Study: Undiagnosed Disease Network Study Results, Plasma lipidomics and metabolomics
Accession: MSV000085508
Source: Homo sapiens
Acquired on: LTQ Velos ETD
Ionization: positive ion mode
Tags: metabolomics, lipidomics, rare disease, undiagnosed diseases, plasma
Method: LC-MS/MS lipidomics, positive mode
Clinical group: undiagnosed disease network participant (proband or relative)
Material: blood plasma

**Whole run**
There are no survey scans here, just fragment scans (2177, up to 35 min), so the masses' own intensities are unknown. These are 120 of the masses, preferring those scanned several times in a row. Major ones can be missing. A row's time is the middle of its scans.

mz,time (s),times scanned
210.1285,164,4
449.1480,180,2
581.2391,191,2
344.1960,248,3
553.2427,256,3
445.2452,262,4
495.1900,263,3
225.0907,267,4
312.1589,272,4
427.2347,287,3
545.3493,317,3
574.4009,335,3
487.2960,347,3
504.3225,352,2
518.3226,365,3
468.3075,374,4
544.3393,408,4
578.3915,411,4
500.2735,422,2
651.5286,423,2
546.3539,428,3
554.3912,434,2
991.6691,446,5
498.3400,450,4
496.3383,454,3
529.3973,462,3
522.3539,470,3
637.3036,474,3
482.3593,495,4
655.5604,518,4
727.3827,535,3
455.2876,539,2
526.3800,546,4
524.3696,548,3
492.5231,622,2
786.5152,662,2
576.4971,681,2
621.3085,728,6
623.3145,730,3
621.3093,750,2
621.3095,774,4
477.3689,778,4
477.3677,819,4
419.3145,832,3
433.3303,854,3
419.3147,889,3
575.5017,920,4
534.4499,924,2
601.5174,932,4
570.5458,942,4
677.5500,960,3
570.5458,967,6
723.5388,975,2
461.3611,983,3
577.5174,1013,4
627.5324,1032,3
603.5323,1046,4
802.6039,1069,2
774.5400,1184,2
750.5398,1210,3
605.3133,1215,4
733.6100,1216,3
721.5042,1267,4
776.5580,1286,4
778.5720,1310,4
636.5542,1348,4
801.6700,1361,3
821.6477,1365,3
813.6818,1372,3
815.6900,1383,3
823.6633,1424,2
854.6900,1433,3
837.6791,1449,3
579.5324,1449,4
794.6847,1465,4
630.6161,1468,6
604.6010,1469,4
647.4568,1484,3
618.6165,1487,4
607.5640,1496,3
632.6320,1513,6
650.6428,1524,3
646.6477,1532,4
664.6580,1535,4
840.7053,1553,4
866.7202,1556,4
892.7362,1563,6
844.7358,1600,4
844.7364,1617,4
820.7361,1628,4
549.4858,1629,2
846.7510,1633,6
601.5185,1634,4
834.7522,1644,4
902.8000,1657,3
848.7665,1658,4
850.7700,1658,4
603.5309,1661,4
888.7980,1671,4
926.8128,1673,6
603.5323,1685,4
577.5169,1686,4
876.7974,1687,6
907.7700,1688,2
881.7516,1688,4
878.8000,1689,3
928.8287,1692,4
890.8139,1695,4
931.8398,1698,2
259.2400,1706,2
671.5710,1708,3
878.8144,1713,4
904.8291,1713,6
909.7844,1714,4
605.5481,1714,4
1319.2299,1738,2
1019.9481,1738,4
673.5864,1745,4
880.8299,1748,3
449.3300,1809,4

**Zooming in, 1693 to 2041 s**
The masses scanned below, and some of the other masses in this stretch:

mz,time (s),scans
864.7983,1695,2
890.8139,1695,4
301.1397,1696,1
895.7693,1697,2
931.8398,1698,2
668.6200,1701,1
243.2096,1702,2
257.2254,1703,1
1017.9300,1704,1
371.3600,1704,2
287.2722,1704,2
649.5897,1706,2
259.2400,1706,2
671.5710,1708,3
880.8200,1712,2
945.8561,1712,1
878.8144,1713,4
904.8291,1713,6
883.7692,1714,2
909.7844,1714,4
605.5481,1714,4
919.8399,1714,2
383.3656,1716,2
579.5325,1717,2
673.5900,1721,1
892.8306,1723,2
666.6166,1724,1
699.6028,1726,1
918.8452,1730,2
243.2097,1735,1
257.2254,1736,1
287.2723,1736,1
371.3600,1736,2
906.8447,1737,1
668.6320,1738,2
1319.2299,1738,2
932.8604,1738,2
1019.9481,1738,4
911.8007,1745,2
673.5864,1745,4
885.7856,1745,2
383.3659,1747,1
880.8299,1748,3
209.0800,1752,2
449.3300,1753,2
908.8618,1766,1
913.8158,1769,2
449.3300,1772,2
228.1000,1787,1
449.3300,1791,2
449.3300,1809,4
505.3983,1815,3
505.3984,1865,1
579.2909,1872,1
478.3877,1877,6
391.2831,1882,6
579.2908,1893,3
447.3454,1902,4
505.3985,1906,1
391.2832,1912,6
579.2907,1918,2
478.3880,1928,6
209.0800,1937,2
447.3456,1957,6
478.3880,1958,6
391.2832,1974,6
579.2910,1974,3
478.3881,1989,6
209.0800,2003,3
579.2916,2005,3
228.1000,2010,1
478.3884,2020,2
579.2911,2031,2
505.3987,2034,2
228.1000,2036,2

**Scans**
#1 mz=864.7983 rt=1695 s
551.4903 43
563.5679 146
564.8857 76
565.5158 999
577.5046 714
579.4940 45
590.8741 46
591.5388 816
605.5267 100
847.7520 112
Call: Ion formula probably C54H106NO6+. A better scan would help confirm this.
Annotated peaks:
- 577.5046: C36H67NO4+•
- 565.5158: C36H69O4+

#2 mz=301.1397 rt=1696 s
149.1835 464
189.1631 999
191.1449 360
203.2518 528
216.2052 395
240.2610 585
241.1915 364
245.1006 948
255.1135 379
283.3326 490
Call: Ion formula probably C16H22NaO4+.

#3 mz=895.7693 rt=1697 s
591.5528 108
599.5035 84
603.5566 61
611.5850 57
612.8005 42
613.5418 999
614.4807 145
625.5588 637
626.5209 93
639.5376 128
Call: Composition C56H104NaO6+; not identified further. A better scan would help confirm this.

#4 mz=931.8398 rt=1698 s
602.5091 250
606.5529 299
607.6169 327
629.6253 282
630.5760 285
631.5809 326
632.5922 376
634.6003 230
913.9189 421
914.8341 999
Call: Ion formula probably C58H111N2O6+. This ion alone may not settle the call.

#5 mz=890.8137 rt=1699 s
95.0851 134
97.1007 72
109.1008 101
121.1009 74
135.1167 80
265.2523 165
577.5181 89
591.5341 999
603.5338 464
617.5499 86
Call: triacylglycerol; TG 53:2; C56H104O6; [M+NH4]+. Sum composition; the individual chains are not resolved.
Annotated peaks:
- 617.5499: C40H73O4+
- 603.5338: C39H71O4+
- 591.5341: C38H71O4+
- 577.5181: C37H69O4+
- 265.2523: C18H33O+
- 135.1167: C10H15+
- 121.1009: C9H13+
- 109.1008: C8H13+
- 97.1007: C7H13+
- 95.0851: C7H11+

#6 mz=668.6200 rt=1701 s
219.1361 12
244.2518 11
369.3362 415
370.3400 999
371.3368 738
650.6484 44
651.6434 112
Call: Ion formula probably C41H82NO5+. A better scan would help confirm this.

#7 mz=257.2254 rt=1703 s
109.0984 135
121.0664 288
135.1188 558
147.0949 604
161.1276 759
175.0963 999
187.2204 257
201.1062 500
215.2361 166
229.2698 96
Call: Composition C19H29+; not identified further. A better scan would help confirm this. Some main peaks are unassigned, so the spectrum may be mixed.

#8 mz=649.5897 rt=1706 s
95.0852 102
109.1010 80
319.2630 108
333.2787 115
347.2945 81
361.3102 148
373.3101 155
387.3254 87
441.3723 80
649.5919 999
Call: A weak lead: CE 18:2, C45H76O2, [M+H]+.
Annotated peaks:
- 649.5919: C45H77O2+ precursor
- 441.3723: C30H49O2+
- 387.3254: C26H43O2+
- 373.3101: C25H41O2+
- 361.3102: C24H41O2+
- 347.2945: C23H39O2+
- 333.2787: C22H37O2+
- 319.2630: C21H35O2+
- 109.1010: C8H13+
- 95.0852: C7H11+

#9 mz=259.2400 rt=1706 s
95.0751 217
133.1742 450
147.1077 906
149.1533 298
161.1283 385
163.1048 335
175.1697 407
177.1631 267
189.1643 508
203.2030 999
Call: Composition C19H31+; not identified further. A better scan would help confirm this. Some main peaks are unassigned, so the spectrum may be mixed.

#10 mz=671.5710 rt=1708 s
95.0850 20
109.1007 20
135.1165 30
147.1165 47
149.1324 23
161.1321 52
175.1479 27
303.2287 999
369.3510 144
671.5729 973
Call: Comes out with scan 8, and together they fit one molecule, C45H76O2, as [M+H]+ there and [M+Na]+ here. A weak lead: CE 18:2, C45H76O2, [M+Na]+.
Annotated peaks:
- 671.5729: C45H76NaO2+ precursor
- 369.3510: C27H45+
- 303.2287: C18H32NaO2+
- 161.1321: C12H17+
- 147.1165: C11H15+

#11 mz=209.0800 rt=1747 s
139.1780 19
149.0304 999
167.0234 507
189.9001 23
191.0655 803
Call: Ion C11H13O4+, likely [M+H]+ of C11H12O4; structure open. Some main peaks are unassigned, so the spectrum may be mixed.

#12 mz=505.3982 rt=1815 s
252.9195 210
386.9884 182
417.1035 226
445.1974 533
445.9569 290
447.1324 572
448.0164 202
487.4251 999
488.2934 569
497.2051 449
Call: Ion formula probably C30H53N2O4+. A better scan would help confirm this. Some main peaks are unassigned, so the spectrum may be mixed.

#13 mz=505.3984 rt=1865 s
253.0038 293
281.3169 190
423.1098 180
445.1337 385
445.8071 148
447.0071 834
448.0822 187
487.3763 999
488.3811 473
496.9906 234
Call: Ion formula probably C30H53N2O4+. A better scan would help confirm this. Some main peaks are unassigned, so the spectrum may be mixed.

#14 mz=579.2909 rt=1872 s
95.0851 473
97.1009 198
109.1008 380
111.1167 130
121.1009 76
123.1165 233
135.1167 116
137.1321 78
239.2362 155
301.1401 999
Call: Ion formula probably C32H44NaO8+.
Annotated peaks:
- 301.1401: C16H22NaO4+
- 239.2362: C16H31O+
- 137.1321: C10H17+
- 135.1167: C10H15+
- 123.1165: C9H15+
- 121.1009: C9H13+
- 111.1167: C8H15+
- 109.1008: C8H13+
- 97.1009: C7H13+
- 95.0851: C7H11+

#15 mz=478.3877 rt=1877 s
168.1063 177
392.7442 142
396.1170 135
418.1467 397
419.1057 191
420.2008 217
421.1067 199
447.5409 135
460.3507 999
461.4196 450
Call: Ion formula probably C29H52NO4+. A better scan would help confirm this. Some main peaks are unassigned, so the spectrum may be mixed.

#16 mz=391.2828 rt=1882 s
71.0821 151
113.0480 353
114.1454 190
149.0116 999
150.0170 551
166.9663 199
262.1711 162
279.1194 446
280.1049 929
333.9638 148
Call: Composition C24H39O4+; not identified further. A better scan would help confirm this. Some main peaks are unassigned, so the spectrum may be mixed.

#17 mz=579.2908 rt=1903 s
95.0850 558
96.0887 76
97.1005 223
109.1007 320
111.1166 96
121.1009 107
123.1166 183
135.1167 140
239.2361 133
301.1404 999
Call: Ion formula probably C32H44NaO8+.
Annotated peaks:
- 301.1404: C16H22NaO4+
- 239.2361: C16H31O+
- 135.1167: C10H15+
- 123.1166: C9H15+
- 121.1009: C9H13+
- 111.1166: C8H15+
- 109.1007: C8H13+
- 97.1005: C7H13+
- 95.0850: C7H11+

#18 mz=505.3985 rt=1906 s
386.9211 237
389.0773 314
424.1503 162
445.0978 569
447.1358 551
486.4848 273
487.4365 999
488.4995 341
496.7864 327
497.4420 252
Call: Ion formula probably C30H53N2O4+. A better scan would help confirm this. Some main peaks are unassigned, so the spectrum may be mixed.

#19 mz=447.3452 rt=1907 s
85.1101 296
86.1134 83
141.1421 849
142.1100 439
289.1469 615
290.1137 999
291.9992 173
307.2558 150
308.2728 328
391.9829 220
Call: Ion formula probably C28H47O4+. A better scan would help confirm this. Some main peaks are unassigned, so the spectrum may be mixed.

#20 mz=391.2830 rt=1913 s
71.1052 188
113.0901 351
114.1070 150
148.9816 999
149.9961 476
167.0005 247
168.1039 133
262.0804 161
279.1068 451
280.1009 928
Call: Composition C24H39O4+; not identified further. A better scan would help confirm this. Some main peaks are unassigned, so the spectrum may be mixed.

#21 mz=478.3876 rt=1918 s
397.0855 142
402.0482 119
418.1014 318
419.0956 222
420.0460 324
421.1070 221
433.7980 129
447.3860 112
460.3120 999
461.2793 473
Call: Ion formula probably C29H52NO4+. A better scan would help confirm this. Some main peaks are unassigned, so the spectrum may be mixed.

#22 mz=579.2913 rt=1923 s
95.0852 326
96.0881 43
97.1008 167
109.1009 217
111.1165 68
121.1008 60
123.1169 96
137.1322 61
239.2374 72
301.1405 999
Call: Ion formula probably C32H44NaO8+.
Annotated peaks:
- 301.1405: C16H22NaO4+
- 239.2374: C16H31O+
- 137.1322: C10H17+
- 123.1169: C9H15+
- 121.1008: C9H13+
- 111.1165: C8H15+
- 109.1009: C8H13+
- 97.1008: C7H13+
- 95.0852: C7H11+

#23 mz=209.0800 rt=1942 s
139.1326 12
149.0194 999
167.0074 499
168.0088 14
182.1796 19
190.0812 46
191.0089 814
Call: Ion formula probably C11H13O4+. A better scan would help confirm this. Some main peaks are unassigned, so the spectrum may be mixed.

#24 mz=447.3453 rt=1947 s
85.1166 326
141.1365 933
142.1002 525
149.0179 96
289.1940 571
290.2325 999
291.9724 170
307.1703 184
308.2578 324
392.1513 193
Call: Ion formula probably C28H47O4+. A better scan would help confirm this. Some main peaks are unassigned, so the spectrum may be mixed.

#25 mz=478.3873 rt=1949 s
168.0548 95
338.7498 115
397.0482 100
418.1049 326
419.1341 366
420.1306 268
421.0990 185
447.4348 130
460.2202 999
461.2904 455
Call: Ion formula probably C29H52NO4+. Some main peaks are unassigned, so the spectrum may be mixed.

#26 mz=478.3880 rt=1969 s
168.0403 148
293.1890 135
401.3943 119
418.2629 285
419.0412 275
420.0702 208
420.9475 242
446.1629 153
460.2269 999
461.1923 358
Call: Ion formula probably C29H52NO4+. A better scan would help confirm this. Some main peaks are unassigned, so the spectrum may be mixed.

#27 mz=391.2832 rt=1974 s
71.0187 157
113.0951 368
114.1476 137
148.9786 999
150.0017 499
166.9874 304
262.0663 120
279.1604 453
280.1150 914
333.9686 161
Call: Ion formula probably C24H39O4+. Some main peaks are unassigned, so the spectrum may be mixed.

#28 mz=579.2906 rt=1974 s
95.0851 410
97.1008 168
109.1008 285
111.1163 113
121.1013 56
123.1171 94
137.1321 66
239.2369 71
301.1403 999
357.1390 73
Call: Ion formula probably C32H44NaO8+.
Annotated peaks:
- 301.1403: C16H22NaO4+
- 239.2369: C16H31O+
- 137.1321: C10H17+
- 123.1171: C9H15+
- 121.1013: C9H13+
- 111.1163: C8H15+
- 109.1008: C8H13+
- 97.1008: C7H13+
- 95.0851: C7H11+

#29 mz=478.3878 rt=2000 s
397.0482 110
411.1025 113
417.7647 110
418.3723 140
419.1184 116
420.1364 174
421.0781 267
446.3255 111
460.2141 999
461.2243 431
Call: Ion formula probably C29H52NO4+. A better scan would help confirm this. Some main peaks are unassigned, so the spectrum may be mixed.

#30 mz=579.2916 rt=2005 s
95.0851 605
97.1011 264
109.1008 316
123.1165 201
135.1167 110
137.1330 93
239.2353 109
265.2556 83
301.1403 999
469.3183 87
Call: Ion formula probably C32H44NaO8+.
Annotated peaks:
- 301.1403: C16H22NaO4+
- 137.1330: C10H17+
- 135.1167: C10H15+
- 123.1165: C9H15+
- 109.1008: C8H13+
- 97.1011: C7H13+
- 95.0851: C7H11+

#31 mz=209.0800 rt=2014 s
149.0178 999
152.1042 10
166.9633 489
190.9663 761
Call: Ion formula probably C11H13O4+. A better scan would help confirm this. Some main peaks are unassigned, so the spectrum may be mixed.

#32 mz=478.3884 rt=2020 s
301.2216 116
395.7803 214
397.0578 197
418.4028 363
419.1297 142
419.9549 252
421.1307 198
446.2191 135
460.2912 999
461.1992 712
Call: Ion formula probably C29H52NO4+. A better scan would help confirm this. Some main peaks are unassigned, so the spectrum may be mixed.

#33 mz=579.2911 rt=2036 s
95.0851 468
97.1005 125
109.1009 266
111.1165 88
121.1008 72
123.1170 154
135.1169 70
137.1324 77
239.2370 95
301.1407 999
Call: Ion formula probably C32H44NaO8+.
Annotated peaks:
- 301.1407: C16H22NaO4+
- 239.2370: C16H31O+
- 137.1324: C10H17+
- 135.1169: C10H15+
- 123.1170: C9H15+
- 121.1008: C9H13+
- 111.1165: C8H15+
- 109.1009: C8H13+
- 97.1005: C7H13+
- 95.0851: C7H11+

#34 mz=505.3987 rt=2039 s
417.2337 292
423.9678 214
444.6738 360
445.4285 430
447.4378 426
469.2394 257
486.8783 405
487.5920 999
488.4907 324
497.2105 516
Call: Ion formula probably C30H53N2O4+. A better scan would help confirm this.

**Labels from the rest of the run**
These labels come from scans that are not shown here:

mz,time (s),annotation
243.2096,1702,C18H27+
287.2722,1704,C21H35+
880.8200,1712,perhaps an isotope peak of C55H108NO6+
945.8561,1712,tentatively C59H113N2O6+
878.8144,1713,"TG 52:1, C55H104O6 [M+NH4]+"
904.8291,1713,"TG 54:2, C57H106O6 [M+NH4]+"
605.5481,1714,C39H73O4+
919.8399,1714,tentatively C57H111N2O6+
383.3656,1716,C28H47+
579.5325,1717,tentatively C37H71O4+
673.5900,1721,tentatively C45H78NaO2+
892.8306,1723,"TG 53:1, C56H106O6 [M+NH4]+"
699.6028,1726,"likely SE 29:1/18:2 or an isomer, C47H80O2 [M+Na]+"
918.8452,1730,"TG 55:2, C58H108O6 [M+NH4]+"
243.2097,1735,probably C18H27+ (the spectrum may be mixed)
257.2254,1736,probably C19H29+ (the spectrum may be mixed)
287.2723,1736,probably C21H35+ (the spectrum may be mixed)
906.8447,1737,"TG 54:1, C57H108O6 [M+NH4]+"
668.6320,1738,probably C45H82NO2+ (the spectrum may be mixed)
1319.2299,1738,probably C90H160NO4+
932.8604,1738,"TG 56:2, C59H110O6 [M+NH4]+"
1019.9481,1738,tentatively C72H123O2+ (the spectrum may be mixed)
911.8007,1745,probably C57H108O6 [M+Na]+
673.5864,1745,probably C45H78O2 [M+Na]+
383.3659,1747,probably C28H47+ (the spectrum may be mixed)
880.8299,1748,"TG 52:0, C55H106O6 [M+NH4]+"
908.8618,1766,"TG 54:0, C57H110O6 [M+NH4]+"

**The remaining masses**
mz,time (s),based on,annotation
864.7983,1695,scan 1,tentatively C54H106NO6+
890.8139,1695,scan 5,"TG 53:2, C56H104O6 [M+NH4]+"
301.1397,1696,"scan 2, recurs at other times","tentatively C16H22NaO4+ (perhaps background, or a peak's tail)"
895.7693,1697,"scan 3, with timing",probably [M+Na]+ of the molecule that gives 890.8139 (TG 53:2)
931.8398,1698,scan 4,tentatively C58H111N2O6+
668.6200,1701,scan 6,tentatively C41H82NO5+
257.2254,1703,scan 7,probably C19H29+ (the spectrum may be mixed)
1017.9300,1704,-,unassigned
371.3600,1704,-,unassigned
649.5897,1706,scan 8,"tentatively CE 18:2, C45H76O2 [M+H]+"
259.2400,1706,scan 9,probably C19H31+ (the spectrum may be mixed)
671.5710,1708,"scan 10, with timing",probably [M+Na]+ of the molecule that gives 649.5897 (tentatively CE 18:2)
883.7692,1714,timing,probably [M+Na]+ of the molecule that gives 878.8144 (TG 52:1)
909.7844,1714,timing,probably [M+Na]+ of the molecule that gives 904.8291 (TG 54:2)
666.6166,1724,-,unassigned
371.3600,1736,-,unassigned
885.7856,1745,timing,probably [M+Na]+ of the molecule that gives 880.8299 (TG 52:0)
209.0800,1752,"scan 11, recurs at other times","probably C11H12O4 [M+H]+ (the spectrum may be mixed) (perhaps background, or a peak's tail)"
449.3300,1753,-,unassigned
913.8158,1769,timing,probably [M+Na]+ of the molecule that gives 908.8618 (TG 54:0)
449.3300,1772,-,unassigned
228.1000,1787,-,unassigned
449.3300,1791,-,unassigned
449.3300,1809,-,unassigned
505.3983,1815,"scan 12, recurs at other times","tentatively C30H53N2O4+ (the spectrum may be mixed) (perhaps background, or a peak's tail)"
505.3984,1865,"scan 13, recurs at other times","tentatively C30H53N2O4+ (the spectrum may be mixed) (perhaps background, or a peak's tail)"
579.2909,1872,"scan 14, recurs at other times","tentatively C32H44NaO8+ (perhaps background, or a peak's tail)"
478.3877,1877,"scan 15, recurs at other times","tentatively C29H52NO4+ (the spectrum may be mixed) (perhaps background, or a peak's tail)"
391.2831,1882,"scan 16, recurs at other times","probably C24H39O4+ (the spectrum may be mixed) (perhaps background, or a peak's tail)"
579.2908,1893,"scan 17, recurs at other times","tentatively C32H44NaO8+ (perhaps background, or a peak's tail)"
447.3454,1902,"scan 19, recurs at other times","tentatively C28H47O4+ (the spectrum may be mixed) (perhaps background, or a peak's tail)"
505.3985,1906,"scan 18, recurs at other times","tentatively C30H53N2O4+ (the spectrum may be mixed) (perhaps background, or a peak's tail)"
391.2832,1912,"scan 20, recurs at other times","probably C24H39O4+ (the spectrum may be mixed) (perhaps background, or a peak's tail)"
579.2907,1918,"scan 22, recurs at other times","tentatively C32H44NaO8+ (perhaps background, or a peak's tail)"
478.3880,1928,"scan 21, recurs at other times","tentatively C29H52NO4+ (the spectrum may be mixed) (perhaps background, or a peak's tail)"
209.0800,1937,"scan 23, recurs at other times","tentatively C11H13O4+ (the spectrum may be mixed) (perhaps background, or a peak's tail)"
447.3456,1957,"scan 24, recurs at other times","tentatively C28H47O4+ (the spectrum may be mixed) (perhaps background, or a peak's tail)"
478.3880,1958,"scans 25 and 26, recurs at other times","tentatively C29H52NO4+ (the spectrum may be mixed) (perhaps background, or a peak's tail)"
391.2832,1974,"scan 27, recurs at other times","tentatively C24H39O4+ (the spectrum may be mixed) (perhaps background, or a peak's tail)"
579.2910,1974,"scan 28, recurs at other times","tentatively C32H44NaO8+ (perhaps background, or a peak's tail)"
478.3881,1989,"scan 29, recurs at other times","tentatively C29H52NO4+ (the spectrum may be mixed) (perhaps background, or a peak's tail)"
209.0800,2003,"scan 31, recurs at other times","tentatively C11H13O4+ (the spectrum may be mixed) (perhaps background, or a peak's tail)"
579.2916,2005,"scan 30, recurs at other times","tentatively C32H44NaO8+ (perhaps background, or a peak's tail)"
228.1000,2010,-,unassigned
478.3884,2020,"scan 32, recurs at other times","tentatively C29H52NO4+ (the spectrum may be mixed) (perhaps background, or a peak's tail)"
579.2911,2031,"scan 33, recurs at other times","tentatively C32H44NaO8+ (perhaps background, or a peak's tail)"
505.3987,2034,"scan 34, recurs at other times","tentatively C30H53N2O4+ (perhaps background, or a peak's tail)"
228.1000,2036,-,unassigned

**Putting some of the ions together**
- At 1695 s, 2 masses probably come from one molecule, TG 53:2 (C56H104O6): 890.8139 [M+NH4]+ and 895.7693 [M+Na]+.
- At 1706 s, 2 masses probably come from one molecule, tentatively CE 18:2 (C45H76O2): 649.5897 [M+H]+ and 671.5710 [M+Na]+.
- At 1713 s, 2 masses probably come from one molecule, TG 52:1 (C55H104O6): 878.8144 [M+NH4]+ and 883.7692 [M+Na]+.
- At 1713 s, 2 masses probably come from one molecule, TG 54:2 (C57H106O6): 904.8291 [M+NH4]+ and 909.7844 [M+Na]+.
- At 1748 s, 2 masses probably come from one molecule, TG 52:0 (C55H106O6): 880.8299 [M+NH4]+ and 885.7856 [M+Na]+.
- At 1766 s, 2 masses probably come from one molecule, TG 54:0 (C57H110O6): 908.8618 [M+NH4]+ and 913.8158 [M+Na]+.